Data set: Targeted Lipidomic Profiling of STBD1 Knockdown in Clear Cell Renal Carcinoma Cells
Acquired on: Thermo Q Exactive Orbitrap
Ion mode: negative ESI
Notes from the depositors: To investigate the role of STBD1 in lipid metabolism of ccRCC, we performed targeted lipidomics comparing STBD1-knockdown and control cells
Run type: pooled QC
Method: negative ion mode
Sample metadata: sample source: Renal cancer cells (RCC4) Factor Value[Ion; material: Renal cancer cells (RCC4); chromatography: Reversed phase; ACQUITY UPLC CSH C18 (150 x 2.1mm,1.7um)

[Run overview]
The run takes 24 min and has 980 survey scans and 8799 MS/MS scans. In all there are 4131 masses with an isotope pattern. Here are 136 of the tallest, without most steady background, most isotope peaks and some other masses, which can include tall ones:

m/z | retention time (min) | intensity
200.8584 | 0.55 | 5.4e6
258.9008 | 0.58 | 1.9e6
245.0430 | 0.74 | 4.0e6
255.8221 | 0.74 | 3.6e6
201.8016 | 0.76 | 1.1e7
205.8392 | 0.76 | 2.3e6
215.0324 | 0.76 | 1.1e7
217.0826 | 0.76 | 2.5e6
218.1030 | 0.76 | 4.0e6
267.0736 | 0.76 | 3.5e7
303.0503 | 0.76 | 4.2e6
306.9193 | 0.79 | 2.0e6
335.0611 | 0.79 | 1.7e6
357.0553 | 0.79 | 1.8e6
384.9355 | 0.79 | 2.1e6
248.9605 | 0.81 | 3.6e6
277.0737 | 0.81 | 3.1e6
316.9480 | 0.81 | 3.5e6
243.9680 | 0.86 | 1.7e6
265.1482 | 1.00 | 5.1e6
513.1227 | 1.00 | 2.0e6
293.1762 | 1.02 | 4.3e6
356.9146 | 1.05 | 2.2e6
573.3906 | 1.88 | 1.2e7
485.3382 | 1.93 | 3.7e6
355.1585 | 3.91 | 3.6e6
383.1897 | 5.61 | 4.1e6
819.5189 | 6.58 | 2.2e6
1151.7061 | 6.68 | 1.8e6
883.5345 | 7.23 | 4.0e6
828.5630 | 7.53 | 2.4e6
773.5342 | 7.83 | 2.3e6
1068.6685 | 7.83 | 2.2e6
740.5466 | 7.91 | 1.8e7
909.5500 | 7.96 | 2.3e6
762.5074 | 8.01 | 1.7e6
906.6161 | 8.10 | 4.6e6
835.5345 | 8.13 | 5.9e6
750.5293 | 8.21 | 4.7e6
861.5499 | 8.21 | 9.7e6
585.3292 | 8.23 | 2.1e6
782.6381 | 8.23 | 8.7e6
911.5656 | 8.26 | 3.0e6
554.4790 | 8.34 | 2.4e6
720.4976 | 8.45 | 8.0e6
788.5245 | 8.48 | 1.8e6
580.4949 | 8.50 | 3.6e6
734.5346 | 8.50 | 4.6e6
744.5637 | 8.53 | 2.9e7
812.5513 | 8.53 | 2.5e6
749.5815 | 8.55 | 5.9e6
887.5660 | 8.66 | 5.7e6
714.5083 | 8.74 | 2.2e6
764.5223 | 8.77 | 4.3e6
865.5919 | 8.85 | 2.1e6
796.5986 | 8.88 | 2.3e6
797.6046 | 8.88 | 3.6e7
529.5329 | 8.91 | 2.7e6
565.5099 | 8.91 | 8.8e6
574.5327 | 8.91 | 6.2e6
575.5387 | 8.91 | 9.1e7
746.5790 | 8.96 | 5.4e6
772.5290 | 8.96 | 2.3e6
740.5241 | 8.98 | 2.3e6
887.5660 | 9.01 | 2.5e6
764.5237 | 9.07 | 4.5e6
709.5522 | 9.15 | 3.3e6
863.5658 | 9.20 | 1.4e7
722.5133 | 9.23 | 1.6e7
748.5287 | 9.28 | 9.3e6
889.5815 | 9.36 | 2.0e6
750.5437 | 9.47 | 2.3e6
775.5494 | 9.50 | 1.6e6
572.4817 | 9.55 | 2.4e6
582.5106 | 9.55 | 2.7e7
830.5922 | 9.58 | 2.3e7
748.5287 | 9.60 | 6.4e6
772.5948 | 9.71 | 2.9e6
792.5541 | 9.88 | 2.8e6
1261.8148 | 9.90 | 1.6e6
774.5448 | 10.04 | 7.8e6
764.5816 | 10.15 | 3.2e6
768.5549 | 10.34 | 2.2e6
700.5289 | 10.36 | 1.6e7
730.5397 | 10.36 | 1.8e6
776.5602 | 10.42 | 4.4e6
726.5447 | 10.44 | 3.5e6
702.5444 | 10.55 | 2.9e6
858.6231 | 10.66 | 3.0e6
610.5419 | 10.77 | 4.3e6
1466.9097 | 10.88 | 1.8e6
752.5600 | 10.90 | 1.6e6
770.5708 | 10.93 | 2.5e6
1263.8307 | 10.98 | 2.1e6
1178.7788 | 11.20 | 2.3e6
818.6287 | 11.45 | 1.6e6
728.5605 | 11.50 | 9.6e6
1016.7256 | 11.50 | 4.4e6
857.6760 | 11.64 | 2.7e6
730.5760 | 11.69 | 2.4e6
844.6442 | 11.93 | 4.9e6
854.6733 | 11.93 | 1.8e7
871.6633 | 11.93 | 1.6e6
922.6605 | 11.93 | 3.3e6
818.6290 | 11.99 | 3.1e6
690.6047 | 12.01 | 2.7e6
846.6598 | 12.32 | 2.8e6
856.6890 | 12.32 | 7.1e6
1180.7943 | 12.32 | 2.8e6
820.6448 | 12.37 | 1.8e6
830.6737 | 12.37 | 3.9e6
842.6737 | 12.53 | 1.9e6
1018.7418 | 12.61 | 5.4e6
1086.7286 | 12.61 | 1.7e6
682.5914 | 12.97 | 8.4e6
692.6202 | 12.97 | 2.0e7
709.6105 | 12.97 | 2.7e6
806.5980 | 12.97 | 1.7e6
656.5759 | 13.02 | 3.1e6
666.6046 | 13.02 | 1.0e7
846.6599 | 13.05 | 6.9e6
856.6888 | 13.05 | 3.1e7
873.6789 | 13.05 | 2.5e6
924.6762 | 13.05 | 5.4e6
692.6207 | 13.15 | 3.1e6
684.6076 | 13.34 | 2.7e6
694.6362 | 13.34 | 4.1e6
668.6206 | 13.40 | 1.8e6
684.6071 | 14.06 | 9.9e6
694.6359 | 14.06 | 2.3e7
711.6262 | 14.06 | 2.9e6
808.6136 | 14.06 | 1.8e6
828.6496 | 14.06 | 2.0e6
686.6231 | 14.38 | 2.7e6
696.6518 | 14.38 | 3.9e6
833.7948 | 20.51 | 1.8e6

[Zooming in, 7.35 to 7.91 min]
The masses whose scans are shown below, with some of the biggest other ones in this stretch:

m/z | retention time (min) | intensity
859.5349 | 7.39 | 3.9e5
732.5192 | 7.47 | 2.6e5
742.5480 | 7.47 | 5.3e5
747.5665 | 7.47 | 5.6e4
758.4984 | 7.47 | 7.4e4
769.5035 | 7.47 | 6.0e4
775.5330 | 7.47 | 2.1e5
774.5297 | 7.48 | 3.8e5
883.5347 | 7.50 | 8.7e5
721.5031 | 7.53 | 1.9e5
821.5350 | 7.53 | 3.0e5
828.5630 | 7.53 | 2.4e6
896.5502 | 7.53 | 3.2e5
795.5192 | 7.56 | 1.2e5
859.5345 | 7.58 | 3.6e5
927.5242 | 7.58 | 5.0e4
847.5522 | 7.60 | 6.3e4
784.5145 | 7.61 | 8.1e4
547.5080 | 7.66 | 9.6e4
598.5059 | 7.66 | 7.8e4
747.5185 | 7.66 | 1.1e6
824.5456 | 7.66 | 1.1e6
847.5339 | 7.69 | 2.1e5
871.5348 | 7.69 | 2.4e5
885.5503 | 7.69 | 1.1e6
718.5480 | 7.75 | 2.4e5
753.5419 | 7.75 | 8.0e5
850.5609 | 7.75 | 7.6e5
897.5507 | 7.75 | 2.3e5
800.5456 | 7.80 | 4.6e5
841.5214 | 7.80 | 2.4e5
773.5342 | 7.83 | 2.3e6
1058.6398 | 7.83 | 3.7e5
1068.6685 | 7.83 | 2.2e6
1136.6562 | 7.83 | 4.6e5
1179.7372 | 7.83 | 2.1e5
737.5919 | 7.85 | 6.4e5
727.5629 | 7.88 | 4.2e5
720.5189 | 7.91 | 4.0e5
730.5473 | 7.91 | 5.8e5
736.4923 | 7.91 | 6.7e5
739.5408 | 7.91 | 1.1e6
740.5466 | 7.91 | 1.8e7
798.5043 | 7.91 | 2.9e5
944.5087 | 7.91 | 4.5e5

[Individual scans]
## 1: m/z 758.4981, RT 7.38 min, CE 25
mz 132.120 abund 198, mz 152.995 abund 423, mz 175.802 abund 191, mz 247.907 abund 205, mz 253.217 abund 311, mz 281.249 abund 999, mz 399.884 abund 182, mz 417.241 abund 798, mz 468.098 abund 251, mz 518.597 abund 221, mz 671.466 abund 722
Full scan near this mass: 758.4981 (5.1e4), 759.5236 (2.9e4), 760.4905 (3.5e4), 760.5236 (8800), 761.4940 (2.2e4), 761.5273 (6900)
Lipid: PS 16:1_18:1 (C40H74NO10P, [M-H]-).
Assigned peaks:
- 152.995 C3H6O5P-
- 253.217 C16H29O2-
- 417.241 C21H38O6P-
- 671.466 C37H68O8P-

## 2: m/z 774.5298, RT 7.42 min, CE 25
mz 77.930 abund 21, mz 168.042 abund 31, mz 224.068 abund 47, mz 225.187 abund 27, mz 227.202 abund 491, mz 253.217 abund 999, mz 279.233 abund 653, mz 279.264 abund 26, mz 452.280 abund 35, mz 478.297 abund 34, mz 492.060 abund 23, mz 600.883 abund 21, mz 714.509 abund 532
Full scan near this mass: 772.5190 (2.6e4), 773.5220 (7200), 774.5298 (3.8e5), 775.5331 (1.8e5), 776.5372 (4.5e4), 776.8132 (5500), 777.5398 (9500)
Fragments are those of a phosphatidylcholine. Mass fits PC 32:2, C40H76NO8P, as [M+HCOO]-. Only the total of carbons and double bonds is known.
Assigned peaks:
- 227.202 C14H27O2-
- 253.217 C16H29O2-
- 279.233 C18H31O2-
- 714.509 C39H73NO8P-

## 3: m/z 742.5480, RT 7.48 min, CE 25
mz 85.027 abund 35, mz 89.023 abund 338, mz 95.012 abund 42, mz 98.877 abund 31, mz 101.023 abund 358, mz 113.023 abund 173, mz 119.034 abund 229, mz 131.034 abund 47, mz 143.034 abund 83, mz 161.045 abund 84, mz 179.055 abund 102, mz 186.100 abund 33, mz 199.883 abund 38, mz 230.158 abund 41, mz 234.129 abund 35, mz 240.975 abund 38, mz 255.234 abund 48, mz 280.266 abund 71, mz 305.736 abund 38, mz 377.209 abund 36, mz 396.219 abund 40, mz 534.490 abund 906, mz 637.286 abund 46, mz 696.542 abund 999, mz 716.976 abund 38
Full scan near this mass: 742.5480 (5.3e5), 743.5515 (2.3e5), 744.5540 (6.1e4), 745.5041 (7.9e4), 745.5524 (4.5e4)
Composition C41H76NO10-; not identified further. (p = 0.98). Likely class: Sphingolipids.
Assigned peaks:
- 131.034 C5H7O4-
- 161.045 C6H9O5-
- 179.055 C6H11O6-
- 534.490 C34H64NO3-
- 696.542 C40H74NO8-

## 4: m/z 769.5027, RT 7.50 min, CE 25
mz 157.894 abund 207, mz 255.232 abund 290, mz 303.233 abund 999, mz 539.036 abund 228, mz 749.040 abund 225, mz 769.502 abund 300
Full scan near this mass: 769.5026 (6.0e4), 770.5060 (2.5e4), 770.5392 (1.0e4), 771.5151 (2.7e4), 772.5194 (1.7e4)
Best ion formula, uncertain: C42H74O10P-. (p = 0.81). Likely class: Glycerophospholipids.
Assigned peaks:
- 255.232 C16H31O2-
- 303.233 C20H31O2-
- 769.502 C42H74O10P- (precursor)

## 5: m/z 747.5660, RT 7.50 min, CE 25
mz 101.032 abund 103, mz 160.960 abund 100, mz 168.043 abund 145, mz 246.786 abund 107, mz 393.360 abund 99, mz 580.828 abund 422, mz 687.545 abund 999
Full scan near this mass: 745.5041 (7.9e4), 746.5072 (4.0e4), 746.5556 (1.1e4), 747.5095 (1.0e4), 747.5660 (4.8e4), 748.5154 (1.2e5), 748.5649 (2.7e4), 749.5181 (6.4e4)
Fragments are those of a sphingomyelin. Mass fits SM 34:1;O2, C39H79N2O6P, as [M+HCOO]-.
Assigned peaks:
- 168.043 C4H11NO4P-
- 687.545 C38H76N2O6P-

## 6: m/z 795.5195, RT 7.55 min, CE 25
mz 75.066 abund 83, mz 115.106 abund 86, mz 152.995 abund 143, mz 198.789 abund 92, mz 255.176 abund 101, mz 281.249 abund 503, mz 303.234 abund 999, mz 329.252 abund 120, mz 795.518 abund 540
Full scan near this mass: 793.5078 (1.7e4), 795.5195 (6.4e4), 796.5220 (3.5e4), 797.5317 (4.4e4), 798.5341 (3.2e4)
phosphatidylglycerol (or its isomer BMP); PG 18:1_20:4; C44H77O10P; [M-H]-.
Assigned peaks:
- 152.995 C3H6O5P-
- 255.176 C18H23O-
- 281.249 C18H33O2-
- 303.234 C20H31O2-
- 795.518 C44H76O10P- (precursor)

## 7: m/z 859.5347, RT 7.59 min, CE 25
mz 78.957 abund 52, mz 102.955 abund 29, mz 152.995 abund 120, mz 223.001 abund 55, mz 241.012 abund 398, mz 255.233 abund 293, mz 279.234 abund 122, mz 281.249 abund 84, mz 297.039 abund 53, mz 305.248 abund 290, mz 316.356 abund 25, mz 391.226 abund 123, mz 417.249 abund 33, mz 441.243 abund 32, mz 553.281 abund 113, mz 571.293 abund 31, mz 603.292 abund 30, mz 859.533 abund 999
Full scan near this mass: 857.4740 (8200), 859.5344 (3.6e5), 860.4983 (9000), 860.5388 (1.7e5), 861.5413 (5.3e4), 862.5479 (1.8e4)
phosphatidylinositol; PI 16:0_20:3; C45H81O13P; [M-H]-.
Assigned peaks:
- 152.995 C3H6O5P-
- 223.001 C6H8O7P-
- 241.012 C6H10O8P-
- 255.233 C16H31O2-
- 281.249 C18H33O2-
- 297.039 C16H9O6-
- 305.248 C20H33O2-
- 391.226 C19H36O6P-
- 417.249 C21H37O8-
- 441.243 C30H33O3-
- 603.292 C29H48O11P-
- 859.533 C45H80O13P- (precursor)

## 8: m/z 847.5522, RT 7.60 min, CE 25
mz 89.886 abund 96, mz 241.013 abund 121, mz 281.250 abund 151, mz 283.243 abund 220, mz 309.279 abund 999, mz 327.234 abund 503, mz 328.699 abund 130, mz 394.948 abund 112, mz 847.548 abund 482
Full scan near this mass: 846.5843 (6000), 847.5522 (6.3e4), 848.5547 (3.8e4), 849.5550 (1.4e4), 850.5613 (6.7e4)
Composition C48H80O10P-; not identified further. (p = 1.00). Likely class: Glycerophospholipids.
Assigned peaks:
- 241.013 C6H10O8P-
- 283.243 C21H31-
- 309.279 C20H37O2-
- 327.234 C22H31O2-
- 847.548 C48H80O10P- (precursor)

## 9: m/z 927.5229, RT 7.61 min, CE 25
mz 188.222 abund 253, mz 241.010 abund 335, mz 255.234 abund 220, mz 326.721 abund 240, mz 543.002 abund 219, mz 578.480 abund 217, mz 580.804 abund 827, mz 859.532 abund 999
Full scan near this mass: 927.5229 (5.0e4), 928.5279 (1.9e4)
Elutes with scan 7, and the two masses fit one molecule, C45H81O13P, as [M-H]- there and [M-H+HCOONa]- here. That would make the ion C46H81NaO15P-.

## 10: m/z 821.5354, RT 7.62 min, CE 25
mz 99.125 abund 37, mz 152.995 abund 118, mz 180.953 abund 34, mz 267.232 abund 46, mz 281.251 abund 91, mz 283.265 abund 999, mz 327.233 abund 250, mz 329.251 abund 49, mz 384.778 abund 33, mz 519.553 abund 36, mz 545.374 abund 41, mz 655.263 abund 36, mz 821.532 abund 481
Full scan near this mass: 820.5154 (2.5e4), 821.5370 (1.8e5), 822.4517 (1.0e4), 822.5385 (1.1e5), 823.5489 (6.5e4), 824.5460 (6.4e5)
The fragments point to phosphatidylglycerol (or its isomer BMP): PG 18:0_22:6, C46H79O10P, [M-H]-.
Assigned peaks:
- 152.995 C3H6O5P-
- 267.232 C17H31O2-
- 327.233 C22H31O2-
- 821.532 C46H78O10P- (precursor)

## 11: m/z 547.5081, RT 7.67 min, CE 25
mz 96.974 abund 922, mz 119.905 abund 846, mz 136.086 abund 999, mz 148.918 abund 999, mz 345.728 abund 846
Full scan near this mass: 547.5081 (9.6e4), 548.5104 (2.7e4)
Likely inorganic or metal-containing ion. (p = 0.65)

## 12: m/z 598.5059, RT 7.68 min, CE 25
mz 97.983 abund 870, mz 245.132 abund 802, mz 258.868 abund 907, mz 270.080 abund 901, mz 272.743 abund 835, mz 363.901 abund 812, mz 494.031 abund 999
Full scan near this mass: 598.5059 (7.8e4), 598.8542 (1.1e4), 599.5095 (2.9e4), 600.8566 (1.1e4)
Best ion formula, uncertain: C35H68NO6-. This scan alone may not settle the call. Much of the strong signal is not assigned to this ion.

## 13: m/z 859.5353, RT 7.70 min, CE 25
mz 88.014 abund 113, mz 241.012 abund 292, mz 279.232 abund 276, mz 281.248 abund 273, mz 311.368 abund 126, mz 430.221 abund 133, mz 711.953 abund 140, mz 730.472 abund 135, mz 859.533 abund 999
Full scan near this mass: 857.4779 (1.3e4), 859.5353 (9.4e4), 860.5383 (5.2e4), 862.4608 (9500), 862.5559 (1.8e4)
Level 3: PI 18:1_18:2 | C45H81O13P | [M-H]-.
Assigned peaks:
- 241.012 C6H10O8P-
- 281.248 C18H33O2-
- 311.368 C22H47-
- 430.221 C21H34O9-•
- 859.533 C45H80O13P- (precursor)

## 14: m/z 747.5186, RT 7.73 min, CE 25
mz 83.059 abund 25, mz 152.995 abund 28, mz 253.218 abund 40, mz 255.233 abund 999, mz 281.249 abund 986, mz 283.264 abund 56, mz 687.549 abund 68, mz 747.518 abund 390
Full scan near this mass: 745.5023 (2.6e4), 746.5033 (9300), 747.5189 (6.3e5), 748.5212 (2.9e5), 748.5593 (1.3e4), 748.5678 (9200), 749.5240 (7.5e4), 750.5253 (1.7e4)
phosphatidylglycerol (or its isomer BMP); PG 16:0_18:1; C40H77O10P; [M-H]-. Chain lengths come from the fragments; sn-positions and double-bond positions are open.
Assigned peaks:
- 255.233 C16H31O2-
- 281.249 C18H33O2-
- 283.264 C18H35O2-
- 747.518 C40H76O10P- (precursor)

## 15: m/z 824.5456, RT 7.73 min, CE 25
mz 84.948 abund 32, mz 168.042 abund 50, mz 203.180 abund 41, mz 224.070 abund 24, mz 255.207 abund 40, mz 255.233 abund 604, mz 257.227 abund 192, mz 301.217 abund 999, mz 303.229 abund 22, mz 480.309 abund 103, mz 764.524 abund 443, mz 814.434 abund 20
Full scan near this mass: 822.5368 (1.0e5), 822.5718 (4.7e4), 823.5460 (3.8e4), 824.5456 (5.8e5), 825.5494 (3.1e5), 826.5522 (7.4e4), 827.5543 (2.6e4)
Lipid: PC 16:0_20:5 (C44H78NO8P, [M+HCOO]-). Double-bond positions are not determined.
Assigned peaks:
- 203.180 C15H23-
- 255.233 C16H31O2-
- 257.227 C19H29-
- 301.217 C20H29O2-
- 480.309 C23H47NO7P-
- 764.524 C43H75NO8P-

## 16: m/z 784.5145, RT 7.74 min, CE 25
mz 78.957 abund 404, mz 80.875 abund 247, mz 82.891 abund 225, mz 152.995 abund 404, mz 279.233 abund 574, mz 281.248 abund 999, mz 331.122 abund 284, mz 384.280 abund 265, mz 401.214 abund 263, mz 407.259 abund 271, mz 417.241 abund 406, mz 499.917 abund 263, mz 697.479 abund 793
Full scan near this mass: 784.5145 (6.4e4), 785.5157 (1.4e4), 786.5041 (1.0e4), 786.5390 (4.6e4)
PS 18:1_18:2, C42H76NO10P, [M-H]-; phosphatidylserine by its class-specific fragments. Double-bond positions are not determined.
Assigned peaks:
- 152.995 C3H6O5P-
- 279.233 C18H31O2-
- 281.248 C18H33O2-
- 401.214 C30H27N-•
- 407.259 C27H35O3-
- 417.241 C21H38O6P-

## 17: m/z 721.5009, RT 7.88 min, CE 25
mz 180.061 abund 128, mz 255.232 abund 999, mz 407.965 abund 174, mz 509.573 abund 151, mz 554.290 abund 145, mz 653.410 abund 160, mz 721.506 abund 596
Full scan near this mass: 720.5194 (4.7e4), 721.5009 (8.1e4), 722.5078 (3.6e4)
Best ion formula, uncertain: C38H74O10P-.
Assigned peaks:
- 255.232 C16H31O2-
- 721.506 C38H74O10P- (precursor)

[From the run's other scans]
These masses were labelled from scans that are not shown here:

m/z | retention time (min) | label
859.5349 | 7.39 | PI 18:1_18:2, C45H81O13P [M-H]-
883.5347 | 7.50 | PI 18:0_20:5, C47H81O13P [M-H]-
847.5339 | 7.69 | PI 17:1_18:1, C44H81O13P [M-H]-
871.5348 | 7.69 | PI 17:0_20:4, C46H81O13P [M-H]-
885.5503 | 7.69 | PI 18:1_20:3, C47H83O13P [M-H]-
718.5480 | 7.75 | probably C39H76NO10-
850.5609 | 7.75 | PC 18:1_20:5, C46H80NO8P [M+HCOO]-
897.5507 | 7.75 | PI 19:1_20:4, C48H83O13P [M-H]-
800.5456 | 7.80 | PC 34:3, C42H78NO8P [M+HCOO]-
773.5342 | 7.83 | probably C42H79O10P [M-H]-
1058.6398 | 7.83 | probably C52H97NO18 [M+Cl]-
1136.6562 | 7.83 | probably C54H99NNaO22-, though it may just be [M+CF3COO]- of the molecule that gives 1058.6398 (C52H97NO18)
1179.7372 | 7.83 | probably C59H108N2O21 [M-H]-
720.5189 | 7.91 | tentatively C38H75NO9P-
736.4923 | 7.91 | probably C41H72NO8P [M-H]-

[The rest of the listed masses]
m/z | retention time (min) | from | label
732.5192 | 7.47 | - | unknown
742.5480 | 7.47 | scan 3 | C41H76NO10-
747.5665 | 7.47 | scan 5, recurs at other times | SM 34:1;O2, C39H79N2O6P [M+HCOO]- (perhaps background, or a peak's tail)
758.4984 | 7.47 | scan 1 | PS 16:1_18:1, C40H74NO10P [M-H]-
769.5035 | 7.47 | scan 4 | tentatively C42H74O10P-
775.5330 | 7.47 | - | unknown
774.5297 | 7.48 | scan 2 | PC 32:2, C40H76NO8P [M+HCOO]-
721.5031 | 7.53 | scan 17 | tentatively C38H74O10P-
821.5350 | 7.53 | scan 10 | PG 18:0_22:6 or its isomer BMP, C46H79O10P [M-H]-
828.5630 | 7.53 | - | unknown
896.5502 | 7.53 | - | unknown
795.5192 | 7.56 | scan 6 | PG 18:1_20:4 or its isomer BMP, C44H77O10P [M-H]-
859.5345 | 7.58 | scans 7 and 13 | PI 16:0_20:3, C45H81O13P [M-H]-
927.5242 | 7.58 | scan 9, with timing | probably [M-H+HCOONa]- of the molecule that gives 859.5345 (PI 16:0_20:3)
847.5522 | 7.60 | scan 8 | C48H80O10P-
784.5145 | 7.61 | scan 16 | PS 18:1_18:2, C42H76NO10P [M-H]-
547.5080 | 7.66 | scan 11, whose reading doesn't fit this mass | unknown
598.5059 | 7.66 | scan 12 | tentatively C35H68NO6- (the spectrum may be mixed)
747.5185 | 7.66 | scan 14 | PG 16:0_18:1 or its isomer BMP, C40H77O10P [M-H]-
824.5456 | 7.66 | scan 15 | PC 16:0_20:5, C44H78NO8P [M+HCOO]-
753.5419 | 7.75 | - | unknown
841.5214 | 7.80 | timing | probably [M-H+HCOONa]- of the molecule that gives 773.5342 (C42H79O10P)
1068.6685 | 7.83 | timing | probably [M+HCOO]- of the molecule that gives 1058.6398 (C52H97NO18)
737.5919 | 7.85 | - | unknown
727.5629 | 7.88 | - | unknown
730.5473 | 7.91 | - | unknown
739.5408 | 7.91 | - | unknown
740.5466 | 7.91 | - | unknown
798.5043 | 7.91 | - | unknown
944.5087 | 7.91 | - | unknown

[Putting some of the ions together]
- At 7.58 min, 2 masses probably come from one molecule, PI 16:0_20:3 (C45H81O13P): 859.5345 [M-H]- and 927.5242 [M-H+HCOONa]-.
- At 7.83 min, 2 masses probably come from one molecule, C42H79O10P: 773.5342 [M-H]- and 841.5214 [M-H+HCOONa]-.
- At 7.83 min, 2 masses probably come from one molecule, C52H97NO18: 1058.6398 [M+Cl]- and 1068.6685 [M+HCOO]-.